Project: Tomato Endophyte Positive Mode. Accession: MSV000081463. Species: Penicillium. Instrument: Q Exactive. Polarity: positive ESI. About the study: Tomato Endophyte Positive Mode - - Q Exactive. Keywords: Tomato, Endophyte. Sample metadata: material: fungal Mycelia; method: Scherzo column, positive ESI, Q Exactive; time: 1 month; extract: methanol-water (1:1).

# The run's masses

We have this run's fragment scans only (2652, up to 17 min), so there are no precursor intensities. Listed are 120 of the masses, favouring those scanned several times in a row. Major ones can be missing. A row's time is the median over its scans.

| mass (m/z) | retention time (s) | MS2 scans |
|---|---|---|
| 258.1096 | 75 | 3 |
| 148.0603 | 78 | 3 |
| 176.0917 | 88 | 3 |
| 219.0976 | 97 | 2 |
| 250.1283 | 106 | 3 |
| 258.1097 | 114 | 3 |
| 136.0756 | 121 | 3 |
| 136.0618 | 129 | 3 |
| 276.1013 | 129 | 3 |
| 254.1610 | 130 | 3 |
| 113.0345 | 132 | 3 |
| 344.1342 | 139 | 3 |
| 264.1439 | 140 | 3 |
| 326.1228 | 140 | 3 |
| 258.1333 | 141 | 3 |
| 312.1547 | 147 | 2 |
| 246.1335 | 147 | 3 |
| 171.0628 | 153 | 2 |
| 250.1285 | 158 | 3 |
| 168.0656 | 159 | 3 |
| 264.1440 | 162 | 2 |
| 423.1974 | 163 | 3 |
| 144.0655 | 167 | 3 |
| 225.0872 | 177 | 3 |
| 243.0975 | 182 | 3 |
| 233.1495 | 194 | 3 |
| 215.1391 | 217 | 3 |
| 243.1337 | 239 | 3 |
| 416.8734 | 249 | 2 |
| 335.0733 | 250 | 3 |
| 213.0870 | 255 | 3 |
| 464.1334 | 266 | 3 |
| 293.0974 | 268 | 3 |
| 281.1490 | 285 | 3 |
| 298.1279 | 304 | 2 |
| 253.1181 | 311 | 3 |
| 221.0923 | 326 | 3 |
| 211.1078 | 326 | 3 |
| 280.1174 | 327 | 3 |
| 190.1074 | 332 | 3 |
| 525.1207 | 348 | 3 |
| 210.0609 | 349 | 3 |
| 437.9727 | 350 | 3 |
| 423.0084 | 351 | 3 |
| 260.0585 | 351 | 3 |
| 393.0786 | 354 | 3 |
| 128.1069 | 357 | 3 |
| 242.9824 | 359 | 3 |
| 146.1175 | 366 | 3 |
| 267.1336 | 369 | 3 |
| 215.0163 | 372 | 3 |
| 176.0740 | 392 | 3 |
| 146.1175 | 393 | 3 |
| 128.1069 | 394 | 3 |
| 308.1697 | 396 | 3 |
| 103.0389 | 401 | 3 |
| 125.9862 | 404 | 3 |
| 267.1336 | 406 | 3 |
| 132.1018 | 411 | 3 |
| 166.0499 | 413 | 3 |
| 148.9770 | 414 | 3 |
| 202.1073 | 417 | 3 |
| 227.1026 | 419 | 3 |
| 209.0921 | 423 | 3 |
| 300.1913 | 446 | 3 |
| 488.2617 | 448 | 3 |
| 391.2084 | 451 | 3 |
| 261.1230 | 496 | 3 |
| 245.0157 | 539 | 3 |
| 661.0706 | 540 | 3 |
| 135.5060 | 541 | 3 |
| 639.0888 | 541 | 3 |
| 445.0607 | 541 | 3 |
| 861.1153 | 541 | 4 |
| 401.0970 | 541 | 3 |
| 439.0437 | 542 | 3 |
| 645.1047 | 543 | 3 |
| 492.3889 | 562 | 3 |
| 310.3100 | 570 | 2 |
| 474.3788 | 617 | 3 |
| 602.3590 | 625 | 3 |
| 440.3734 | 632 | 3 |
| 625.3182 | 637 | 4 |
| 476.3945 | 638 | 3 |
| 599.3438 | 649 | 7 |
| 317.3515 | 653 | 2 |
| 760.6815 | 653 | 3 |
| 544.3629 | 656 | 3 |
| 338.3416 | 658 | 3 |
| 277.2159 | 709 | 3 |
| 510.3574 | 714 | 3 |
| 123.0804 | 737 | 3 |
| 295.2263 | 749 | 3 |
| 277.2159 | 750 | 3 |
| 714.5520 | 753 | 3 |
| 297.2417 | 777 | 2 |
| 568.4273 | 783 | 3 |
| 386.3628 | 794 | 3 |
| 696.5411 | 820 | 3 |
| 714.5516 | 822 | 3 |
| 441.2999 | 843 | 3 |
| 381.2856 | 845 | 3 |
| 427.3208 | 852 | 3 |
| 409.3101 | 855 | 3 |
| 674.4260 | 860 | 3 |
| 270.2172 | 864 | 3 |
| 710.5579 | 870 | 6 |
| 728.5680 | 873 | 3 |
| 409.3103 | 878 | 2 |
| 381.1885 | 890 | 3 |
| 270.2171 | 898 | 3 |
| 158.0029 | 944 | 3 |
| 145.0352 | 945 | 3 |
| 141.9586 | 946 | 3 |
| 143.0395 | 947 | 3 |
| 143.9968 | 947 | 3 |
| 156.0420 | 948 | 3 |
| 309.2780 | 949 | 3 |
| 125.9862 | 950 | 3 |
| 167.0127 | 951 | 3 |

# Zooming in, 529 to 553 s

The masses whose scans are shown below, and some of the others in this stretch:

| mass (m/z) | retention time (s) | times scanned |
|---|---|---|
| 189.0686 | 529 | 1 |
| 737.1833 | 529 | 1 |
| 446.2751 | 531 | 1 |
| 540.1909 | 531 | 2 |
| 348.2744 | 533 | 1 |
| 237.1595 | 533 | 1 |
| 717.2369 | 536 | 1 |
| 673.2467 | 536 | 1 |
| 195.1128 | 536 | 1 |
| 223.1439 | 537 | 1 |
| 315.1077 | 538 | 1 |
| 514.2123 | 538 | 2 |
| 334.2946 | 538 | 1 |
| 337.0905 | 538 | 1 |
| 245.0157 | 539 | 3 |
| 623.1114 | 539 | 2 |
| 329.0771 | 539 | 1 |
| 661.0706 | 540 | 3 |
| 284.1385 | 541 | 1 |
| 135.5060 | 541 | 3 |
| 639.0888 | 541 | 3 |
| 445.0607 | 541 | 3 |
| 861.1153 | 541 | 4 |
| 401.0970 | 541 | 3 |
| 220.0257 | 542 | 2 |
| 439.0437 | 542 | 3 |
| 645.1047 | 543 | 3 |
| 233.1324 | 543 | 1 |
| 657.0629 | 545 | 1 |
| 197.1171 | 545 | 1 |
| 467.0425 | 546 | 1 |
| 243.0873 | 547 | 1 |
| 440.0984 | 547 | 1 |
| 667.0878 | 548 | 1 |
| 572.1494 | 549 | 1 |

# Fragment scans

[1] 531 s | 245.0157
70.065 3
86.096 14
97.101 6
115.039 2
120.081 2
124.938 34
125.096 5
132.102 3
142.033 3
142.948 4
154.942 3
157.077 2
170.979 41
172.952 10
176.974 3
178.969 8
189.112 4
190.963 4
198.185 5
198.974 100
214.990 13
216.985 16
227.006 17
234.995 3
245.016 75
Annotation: Likely inorganic or metal-containing ion. Confidence 0.80.

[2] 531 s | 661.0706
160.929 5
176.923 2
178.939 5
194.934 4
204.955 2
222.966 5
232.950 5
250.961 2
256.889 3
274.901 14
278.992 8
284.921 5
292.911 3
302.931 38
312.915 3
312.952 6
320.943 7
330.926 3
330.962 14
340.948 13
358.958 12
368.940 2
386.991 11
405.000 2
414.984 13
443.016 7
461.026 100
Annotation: Likely inorganic or metal-containing ion. Confidence 0.80.

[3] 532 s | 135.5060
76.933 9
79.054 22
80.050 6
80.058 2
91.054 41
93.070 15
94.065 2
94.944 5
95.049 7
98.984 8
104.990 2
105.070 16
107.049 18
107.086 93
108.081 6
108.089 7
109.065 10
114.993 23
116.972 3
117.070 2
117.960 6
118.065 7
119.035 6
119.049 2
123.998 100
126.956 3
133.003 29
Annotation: Unknown.

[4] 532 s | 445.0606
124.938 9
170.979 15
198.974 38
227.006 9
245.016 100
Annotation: Unassigned.

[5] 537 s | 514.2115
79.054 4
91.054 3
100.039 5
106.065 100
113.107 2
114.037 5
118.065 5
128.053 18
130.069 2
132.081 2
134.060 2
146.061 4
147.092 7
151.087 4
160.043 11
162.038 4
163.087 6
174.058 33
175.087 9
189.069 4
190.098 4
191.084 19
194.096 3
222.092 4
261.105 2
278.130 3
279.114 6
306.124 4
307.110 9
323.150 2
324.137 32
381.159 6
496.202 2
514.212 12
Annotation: Ion C25H32N5O5S+, likely [M+H]+ of C25H31N5O5S; structure open. Confidence 0.91.
Peaks: m/z 100.039 C4H6NO2+; m/z 106.065 C7H8N+; m/z 114.037 C5H8NS+; m/z 118.065 C8H8N+; m/z 128.053 C6H10NS+; m/z 146.061 C9H8NO+; m/z 147.092 C9H11N2+; m/z 151.087 C8H11N2O+; m/z 160.043 C6H10NO2S+; m/z 163.087 C9H11N2O+; m/z 174.058 C7H12NO2S+; m/z 175.087 C10H11N2O+; m/z 191.084 C7H15N2O2S+; m/z 381.159 C17H25N4O4S+; m/z 514.212 precursor
Structure candidates for C25H31N5O5S [M+H]+, most likely first: 11% CC1(C)SC(CNC(=O)C(NC(=O)CNC(=O)C(N)c2ccccc2)c2ccccc2)NC1C(=O)O (in silico); 89% other

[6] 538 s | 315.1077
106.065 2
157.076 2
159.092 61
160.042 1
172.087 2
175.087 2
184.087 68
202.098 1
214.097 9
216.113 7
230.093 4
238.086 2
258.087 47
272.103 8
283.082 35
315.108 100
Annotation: Ion C15H15N4O4+, likely [M+H]+ of C15H14N4O4; structure open. Confidence 0.97. Class: Pteridines and derivatives.
Peaks: m/z 159.092 C10H11N2+; m/z 184.087 C11H10N3+; m/z 214.097 C12H12N3O+; m/z 216.113 C12H14N3O+ (loss of C3HNO3); m/z 230.093 C12H12N3O2+ (loss of C3H3NO2); m/z 258.087 C13H12N3O3+ (loss of C2H3NO); m/z 272.103 C14H14N3O3+ (loss of HNCO); m/z 283.082 C14H11N4O3+ (loss of CH4O); m/z 315.108 precursor

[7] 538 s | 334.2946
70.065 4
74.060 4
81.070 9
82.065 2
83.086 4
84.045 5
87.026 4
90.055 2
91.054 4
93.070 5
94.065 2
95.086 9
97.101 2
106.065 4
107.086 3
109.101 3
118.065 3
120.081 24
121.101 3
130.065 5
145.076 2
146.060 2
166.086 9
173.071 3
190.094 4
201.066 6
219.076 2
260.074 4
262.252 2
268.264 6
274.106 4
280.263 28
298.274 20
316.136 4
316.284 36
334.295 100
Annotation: Tentative composition C18H40NO4+. Confidence 0.54.
Peaks: m/z 70.065 C4H8N+; m/z 74.060 C3H8NO+; m/z 81.070 C6H9+; m/z 82.065 C5H8N+; m/z 83.086 C6H11+; m/z 84.045 C4H6NO+; m/z 90.055 C3H8NO2+; m/z 91.054 C7H7+; m/z 93.070 C7H9+; m/z 94.065 C6H8N+; m/z 95.086 C7H11+; m/z 97.101 C7H13+; m/z 106.065 C7H8N+; m/z 107.086 C8H11+; m/z 109.101 C8H13+; m/z 120.081 C8H10N+; m/z 121.101 C9H13+; m/z 262.252 C18H32N+; m/z 268.264 C17H34NO+; m/z 280.263 C18H34NO+ (loss of 3 H2O); m/z 298.274 C18H36NO2+ (loss of 2 H2O); m/z 316.284 C18H38NO3+ (loss of H2O); m/z 334.295 precursor

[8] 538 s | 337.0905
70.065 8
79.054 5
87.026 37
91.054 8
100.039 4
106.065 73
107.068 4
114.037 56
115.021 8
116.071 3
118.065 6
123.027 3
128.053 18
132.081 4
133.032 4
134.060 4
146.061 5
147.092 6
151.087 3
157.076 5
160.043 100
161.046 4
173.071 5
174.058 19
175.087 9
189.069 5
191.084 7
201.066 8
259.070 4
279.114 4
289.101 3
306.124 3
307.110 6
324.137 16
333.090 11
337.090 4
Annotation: Appears at about the same time as scan 6, and the two masses fit one molecule, C15H14N4O4, as [M+H]+ there and [M+Na]+ here. So this ion is probably C15H14N4NaO4+.

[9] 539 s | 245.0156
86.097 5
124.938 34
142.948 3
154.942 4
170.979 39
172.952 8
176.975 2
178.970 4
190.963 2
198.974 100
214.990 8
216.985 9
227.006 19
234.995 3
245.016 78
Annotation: Likely inorganic or metal-containing ion. Confidence 0.80.

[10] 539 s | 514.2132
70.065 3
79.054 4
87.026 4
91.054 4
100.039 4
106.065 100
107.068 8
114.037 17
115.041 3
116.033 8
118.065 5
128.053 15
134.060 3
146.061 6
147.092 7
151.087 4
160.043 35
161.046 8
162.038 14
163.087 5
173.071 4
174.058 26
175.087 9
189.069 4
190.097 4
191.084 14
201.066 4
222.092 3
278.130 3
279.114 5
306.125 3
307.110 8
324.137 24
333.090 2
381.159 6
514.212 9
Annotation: Ion C25H32N5O5S+, likely [M+H]+ of C25H31N5O5S; structure open. Confidence 0.89.
Peaks: m/z 79.054 C6H7+; m/z 87.026 C4H7S+; m/z 91.054 C7H7+; m/z 100.039 C4H6NO2+; m/z 106.065 C7H8N+; m/z 114.037 C5H8NS+; m/z 118.065 C8H8N+; m/z 128.053 C6H10NS+; m/z 146.061 C9H8NO+; m/z 147.092 C9H11N2+; m/z 160.043 C6H10NO2S+; m/z 162.038 C9H8NS+; m/z 163.087 C9H11N2O+; m/z 173.071 C10H9N2O+; m/z 174.058 C7H12NO2S+; m/z 175.087 C10H11N2O+; m/z 191.084 C7H15N2O2S+; m/z 381.159 C17H25N4O4S+; m/z 514.212 precursor
Structure candidates for C25H31N5O5S [M+H]+, most likely first: 11% CC1(C)SC(CNC(=O)C(NC(=O)CNC(=O)C(N)c2ccccc2)c2ccccc2)NC1C(=O)O (in silico); 89% other

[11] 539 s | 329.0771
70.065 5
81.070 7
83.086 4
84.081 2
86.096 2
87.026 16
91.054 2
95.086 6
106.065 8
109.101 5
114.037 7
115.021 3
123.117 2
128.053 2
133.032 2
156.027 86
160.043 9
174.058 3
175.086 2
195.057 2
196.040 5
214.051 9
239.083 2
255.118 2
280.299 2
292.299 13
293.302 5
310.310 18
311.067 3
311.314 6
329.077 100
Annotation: By mass alone: 109.101 C8H13+, 106.065 C7H8N+, 95.086 C7H11+, 81.070 C6H9+, 70.065 C4H8N+.

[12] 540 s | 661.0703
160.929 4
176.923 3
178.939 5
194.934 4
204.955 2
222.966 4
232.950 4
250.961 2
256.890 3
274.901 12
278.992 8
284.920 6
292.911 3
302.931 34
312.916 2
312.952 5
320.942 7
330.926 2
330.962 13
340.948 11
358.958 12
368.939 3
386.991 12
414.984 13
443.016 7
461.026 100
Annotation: Likely inorganic or metal-containing ion. Confidence 0.80.

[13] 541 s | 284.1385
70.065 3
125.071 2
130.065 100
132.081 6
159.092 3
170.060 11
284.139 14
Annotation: Level 2: cyclo(L-Trp-L-Pro) | C16H17N3O2 | [M+H]+ | O=C1NC(Cc2c[nH]c3ccccc23)C(=O)N2CCCC12.
Peaks: m/z 70.065 C4H8N+ pyrrolinium (proline/pyrrolidine immonium); m/z 125.071 C6H9N2O+; m/z 130.065 C9H8N+ indolylmethyl (quinolinium); m/z 132.081 C9H10N+ from *Cc1c[nH]c2ccccc12; m/z 159.092 C10H11N2+ tryptophan immonium; m/z 170.060 C11H8NO+; m/z 284.139 precursor

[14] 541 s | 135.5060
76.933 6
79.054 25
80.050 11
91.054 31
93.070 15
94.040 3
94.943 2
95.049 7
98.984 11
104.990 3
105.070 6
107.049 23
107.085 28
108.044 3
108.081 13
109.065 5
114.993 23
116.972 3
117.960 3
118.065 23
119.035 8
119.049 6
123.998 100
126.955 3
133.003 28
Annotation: No annotation.

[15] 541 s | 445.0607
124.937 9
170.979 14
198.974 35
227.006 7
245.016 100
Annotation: Unassigned.

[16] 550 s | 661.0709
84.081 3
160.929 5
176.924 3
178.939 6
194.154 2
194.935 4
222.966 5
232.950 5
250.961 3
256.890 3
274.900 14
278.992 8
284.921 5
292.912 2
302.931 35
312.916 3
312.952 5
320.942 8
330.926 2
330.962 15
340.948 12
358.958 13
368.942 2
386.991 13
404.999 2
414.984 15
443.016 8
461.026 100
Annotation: Likely inorganic or metal-containing ion. Confidence 0.80.

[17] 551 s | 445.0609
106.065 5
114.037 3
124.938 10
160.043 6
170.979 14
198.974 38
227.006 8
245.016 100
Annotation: Formula candidates: C12H22N4O8PS2+, score 0.12.

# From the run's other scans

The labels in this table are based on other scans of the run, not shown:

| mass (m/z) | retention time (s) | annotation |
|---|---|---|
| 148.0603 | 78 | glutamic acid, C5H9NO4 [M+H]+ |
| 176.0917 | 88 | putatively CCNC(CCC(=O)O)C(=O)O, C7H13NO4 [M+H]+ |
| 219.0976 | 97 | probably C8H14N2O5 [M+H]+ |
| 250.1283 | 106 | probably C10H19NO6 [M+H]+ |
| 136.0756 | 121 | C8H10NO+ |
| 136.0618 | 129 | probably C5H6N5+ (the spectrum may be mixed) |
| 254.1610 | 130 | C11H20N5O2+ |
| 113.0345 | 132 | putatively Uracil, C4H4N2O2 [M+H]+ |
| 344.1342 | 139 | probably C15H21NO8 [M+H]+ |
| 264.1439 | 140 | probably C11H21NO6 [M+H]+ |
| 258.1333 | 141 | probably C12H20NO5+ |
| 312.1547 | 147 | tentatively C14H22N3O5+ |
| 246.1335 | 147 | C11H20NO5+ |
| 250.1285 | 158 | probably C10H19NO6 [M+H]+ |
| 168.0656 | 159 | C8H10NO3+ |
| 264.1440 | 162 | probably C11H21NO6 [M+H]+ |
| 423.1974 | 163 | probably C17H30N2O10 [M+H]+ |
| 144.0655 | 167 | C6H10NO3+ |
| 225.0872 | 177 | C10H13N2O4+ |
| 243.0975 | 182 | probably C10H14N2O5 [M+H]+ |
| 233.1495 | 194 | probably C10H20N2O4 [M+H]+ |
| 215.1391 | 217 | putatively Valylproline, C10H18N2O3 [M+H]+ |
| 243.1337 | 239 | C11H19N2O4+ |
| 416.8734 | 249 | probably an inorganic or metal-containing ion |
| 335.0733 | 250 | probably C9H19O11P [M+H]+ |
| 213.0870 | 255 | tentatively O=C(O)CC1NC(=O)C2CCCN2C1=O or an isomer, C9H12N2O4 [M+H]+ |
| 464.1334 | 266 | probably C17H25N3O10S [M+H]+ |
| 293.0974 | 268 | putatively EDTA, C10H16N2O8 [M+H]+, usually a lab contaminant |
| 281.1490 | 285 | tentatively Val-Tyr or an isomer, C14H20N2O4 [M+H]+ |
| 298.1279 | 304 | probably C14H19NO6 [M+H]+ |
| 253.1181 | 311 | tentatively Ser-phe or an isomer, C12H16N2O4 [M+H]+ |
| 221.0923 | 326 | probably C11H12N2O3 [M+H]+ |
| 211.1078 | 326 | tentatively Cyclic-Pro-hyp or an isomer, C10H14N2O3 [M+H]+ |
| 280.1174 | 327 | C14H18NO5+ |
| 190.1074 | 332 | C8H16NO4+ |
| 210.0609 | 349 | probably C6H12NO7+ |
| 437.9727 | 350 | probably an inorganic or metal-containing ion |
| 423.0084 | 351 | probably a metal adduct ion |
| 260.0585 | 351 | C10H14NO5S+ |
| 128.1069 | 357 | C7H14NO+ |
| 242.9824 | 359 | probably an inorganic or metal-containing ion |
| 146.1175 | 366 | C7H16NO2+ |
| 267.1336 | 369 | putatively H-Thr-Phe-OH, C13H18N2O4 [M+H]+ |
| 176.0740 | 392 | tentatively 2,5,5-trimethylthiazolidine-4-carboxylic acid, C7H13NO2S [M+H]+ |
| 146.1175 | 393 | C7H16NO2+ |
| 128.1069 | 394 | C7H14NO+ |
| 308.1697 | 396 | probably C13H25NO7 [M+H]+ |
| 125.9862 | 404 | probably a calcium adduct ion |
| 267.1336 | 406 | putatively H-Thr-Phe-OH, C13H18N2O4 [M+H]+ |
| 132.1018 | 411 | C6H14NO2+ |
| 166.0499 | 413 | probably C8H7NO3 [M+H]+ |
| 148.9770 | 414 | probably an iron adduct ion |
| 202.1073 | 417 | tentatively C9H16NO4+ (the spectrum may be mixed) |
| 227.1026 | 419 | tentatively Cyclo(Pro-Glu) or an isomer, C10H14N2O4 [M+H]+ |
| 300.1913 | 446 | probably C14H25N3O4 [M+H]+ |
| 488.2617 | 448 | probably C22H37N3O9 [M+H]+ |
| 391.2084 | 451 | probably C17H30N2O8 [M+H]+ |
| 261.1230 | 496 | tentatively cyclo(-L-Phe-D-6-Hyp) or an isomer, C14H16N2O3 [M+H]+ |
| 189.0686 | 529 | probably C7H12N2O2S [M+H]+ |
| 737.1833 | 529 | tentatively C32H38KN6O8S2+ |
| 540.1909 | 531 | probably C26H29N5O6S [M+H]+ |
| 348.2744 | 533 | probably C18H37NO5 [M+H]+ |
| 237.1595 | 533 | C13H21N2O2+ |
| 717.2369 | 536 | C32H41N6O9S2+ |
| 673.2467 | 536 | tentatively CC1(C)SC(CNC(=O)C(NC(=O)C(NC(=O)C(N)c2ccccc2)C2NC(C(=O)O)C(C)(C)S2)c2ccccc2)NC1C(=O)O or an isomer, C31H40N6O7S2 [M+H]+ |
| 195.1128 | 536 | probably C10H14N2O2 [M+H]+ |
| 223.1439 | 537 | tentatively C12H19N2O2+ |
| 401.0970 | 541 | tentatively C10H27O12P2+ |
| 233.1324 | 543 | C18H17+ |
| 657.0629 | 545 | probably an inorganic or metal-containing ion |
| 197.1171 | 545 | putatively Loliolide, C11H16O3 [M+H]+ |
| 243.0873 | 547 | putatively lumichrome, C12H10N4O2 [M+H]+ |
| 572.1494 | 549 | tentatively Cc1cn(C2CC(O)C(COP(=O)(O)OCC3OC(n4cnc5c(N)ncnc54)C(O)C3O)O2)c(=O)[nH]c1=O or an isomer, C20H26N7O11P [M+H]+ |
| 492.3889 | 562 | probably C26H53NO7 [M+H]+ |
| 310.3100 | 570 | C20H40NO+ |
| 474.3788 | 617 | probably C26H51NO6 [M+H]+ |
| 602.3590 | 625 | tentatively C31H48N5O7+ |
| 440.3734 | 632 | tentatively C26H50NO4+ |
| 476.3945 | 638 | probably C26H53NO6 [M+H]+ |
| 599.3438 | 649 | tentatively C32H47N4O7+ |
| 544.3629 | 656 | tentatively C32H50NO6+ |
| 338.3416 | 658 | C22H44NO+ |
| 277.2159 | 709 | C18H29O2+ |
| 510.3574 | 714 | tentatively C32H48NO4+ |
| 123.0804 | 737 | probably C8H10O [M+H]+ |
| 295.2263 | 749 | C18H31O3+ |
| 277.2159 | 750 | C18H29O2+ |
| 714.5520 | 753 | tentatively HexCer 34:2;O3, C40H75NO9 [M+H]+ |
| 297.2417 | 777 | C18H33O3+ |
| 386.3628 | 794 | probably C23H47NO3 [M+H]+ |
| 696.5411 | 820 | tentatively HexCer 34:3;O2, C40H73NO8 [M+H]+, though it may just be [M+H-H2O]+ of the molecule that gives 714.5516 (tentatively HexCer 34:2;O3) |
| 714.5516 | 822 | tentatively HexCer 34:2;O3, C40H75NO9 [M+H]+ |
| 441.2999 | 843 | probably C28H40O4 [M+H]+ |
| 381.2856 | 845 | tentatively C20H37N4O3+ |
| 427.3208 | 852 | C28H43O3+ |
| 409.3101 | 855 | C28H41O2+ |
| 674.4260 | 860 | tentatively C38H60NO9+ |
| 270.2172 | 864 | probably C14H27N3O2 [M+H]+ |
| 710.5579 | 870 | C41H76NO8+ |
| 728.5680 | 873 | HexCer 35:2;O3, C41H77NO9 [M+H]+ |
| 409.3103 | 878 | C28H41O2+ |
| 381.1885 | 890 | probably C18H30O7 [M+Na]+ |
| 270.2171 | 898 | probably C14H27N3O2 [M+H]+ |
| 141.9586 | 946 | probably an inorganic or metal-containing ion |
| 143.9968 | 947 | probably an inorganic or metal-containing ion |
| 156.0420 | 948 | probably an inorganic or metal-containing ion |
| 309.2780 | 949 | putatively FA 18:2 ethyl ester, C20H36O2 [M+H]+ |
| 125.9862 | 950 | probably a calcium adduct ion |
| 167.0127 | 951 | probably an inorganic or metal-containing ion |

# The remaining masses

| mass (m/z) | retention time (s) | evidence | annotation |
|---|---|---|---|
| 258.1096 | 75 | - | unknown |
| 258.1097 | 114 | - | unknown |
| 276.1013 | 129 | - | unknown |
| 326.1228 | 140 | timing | probably [M+H-H2O]+ of the molecule that gives 344.1342 (C15H21NO8) |
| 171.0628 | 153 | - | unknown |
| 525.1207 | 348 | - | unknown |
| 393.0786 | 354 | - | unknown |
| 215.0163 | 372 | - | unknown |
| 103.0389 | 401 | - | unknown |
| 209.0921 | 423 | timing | probably [M+H-H2O]+ of the molecule that gives 227.1026 (tentatively Cyclo(Pro-Glu) or an isomer) |
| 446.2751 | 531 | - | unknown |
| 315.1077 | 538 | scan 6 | probably C15H14N4O4 [M+H]+ |
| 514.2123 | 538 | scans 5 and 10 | probably C25H31N5O5S [M+H]+ |
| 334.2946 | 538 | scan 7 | tentatively C18H40NO4+ |
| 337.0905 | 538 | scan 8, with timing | probably [M+Na]+ of the molecule that gives 315.1077 (C15H14N4O4) |
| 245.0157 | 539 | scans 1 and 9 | probably an inorganic or metal-containing ion |
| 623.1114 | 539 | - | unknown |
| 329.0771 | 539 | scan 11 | unknown |
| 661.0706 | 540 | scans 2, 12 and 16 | probably an inorganic or metal-containing ion |
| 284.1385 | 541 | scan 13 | putatively cyclo(L-Trp-L-Pro), C16H17N3O2 [M+H]+ |
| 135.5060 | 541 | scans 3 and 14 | unknown |
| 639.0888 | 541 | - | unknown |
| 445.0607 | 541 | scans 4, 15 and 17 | unknown |
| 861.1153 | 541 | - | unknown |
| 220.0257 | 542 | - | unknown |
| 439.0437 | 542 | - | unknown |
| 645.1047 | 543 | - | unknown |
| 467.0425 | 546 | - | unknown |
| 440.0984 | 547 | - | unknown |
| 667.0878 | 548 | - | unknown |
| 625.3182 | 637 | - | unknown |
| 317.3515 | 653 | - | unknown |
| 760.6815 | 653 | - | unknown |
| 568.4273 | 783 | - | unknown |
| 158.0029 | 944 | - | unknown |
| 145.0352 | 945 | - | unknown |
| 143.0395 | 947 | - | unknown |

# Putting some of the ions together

- At 139 s, 2 masses probably come from one molecule, C15H21NO8: 344.1342 [M+H]+ and 326.1228 [M+H-H2O]+.
- At 419 s, 2 masses probably come from one molecule, tentatively Cyclo(Pro-Glu) or an isomer (C10H14N2O4): 227.1026 [M+H]+ and 209.0921 [M+H-H2O]+.
- At 538 s, 2 masses probably come from one molecule, C15H14N4O4: 315.1077 [M+H]+ and 337.0905 [M+Na]+.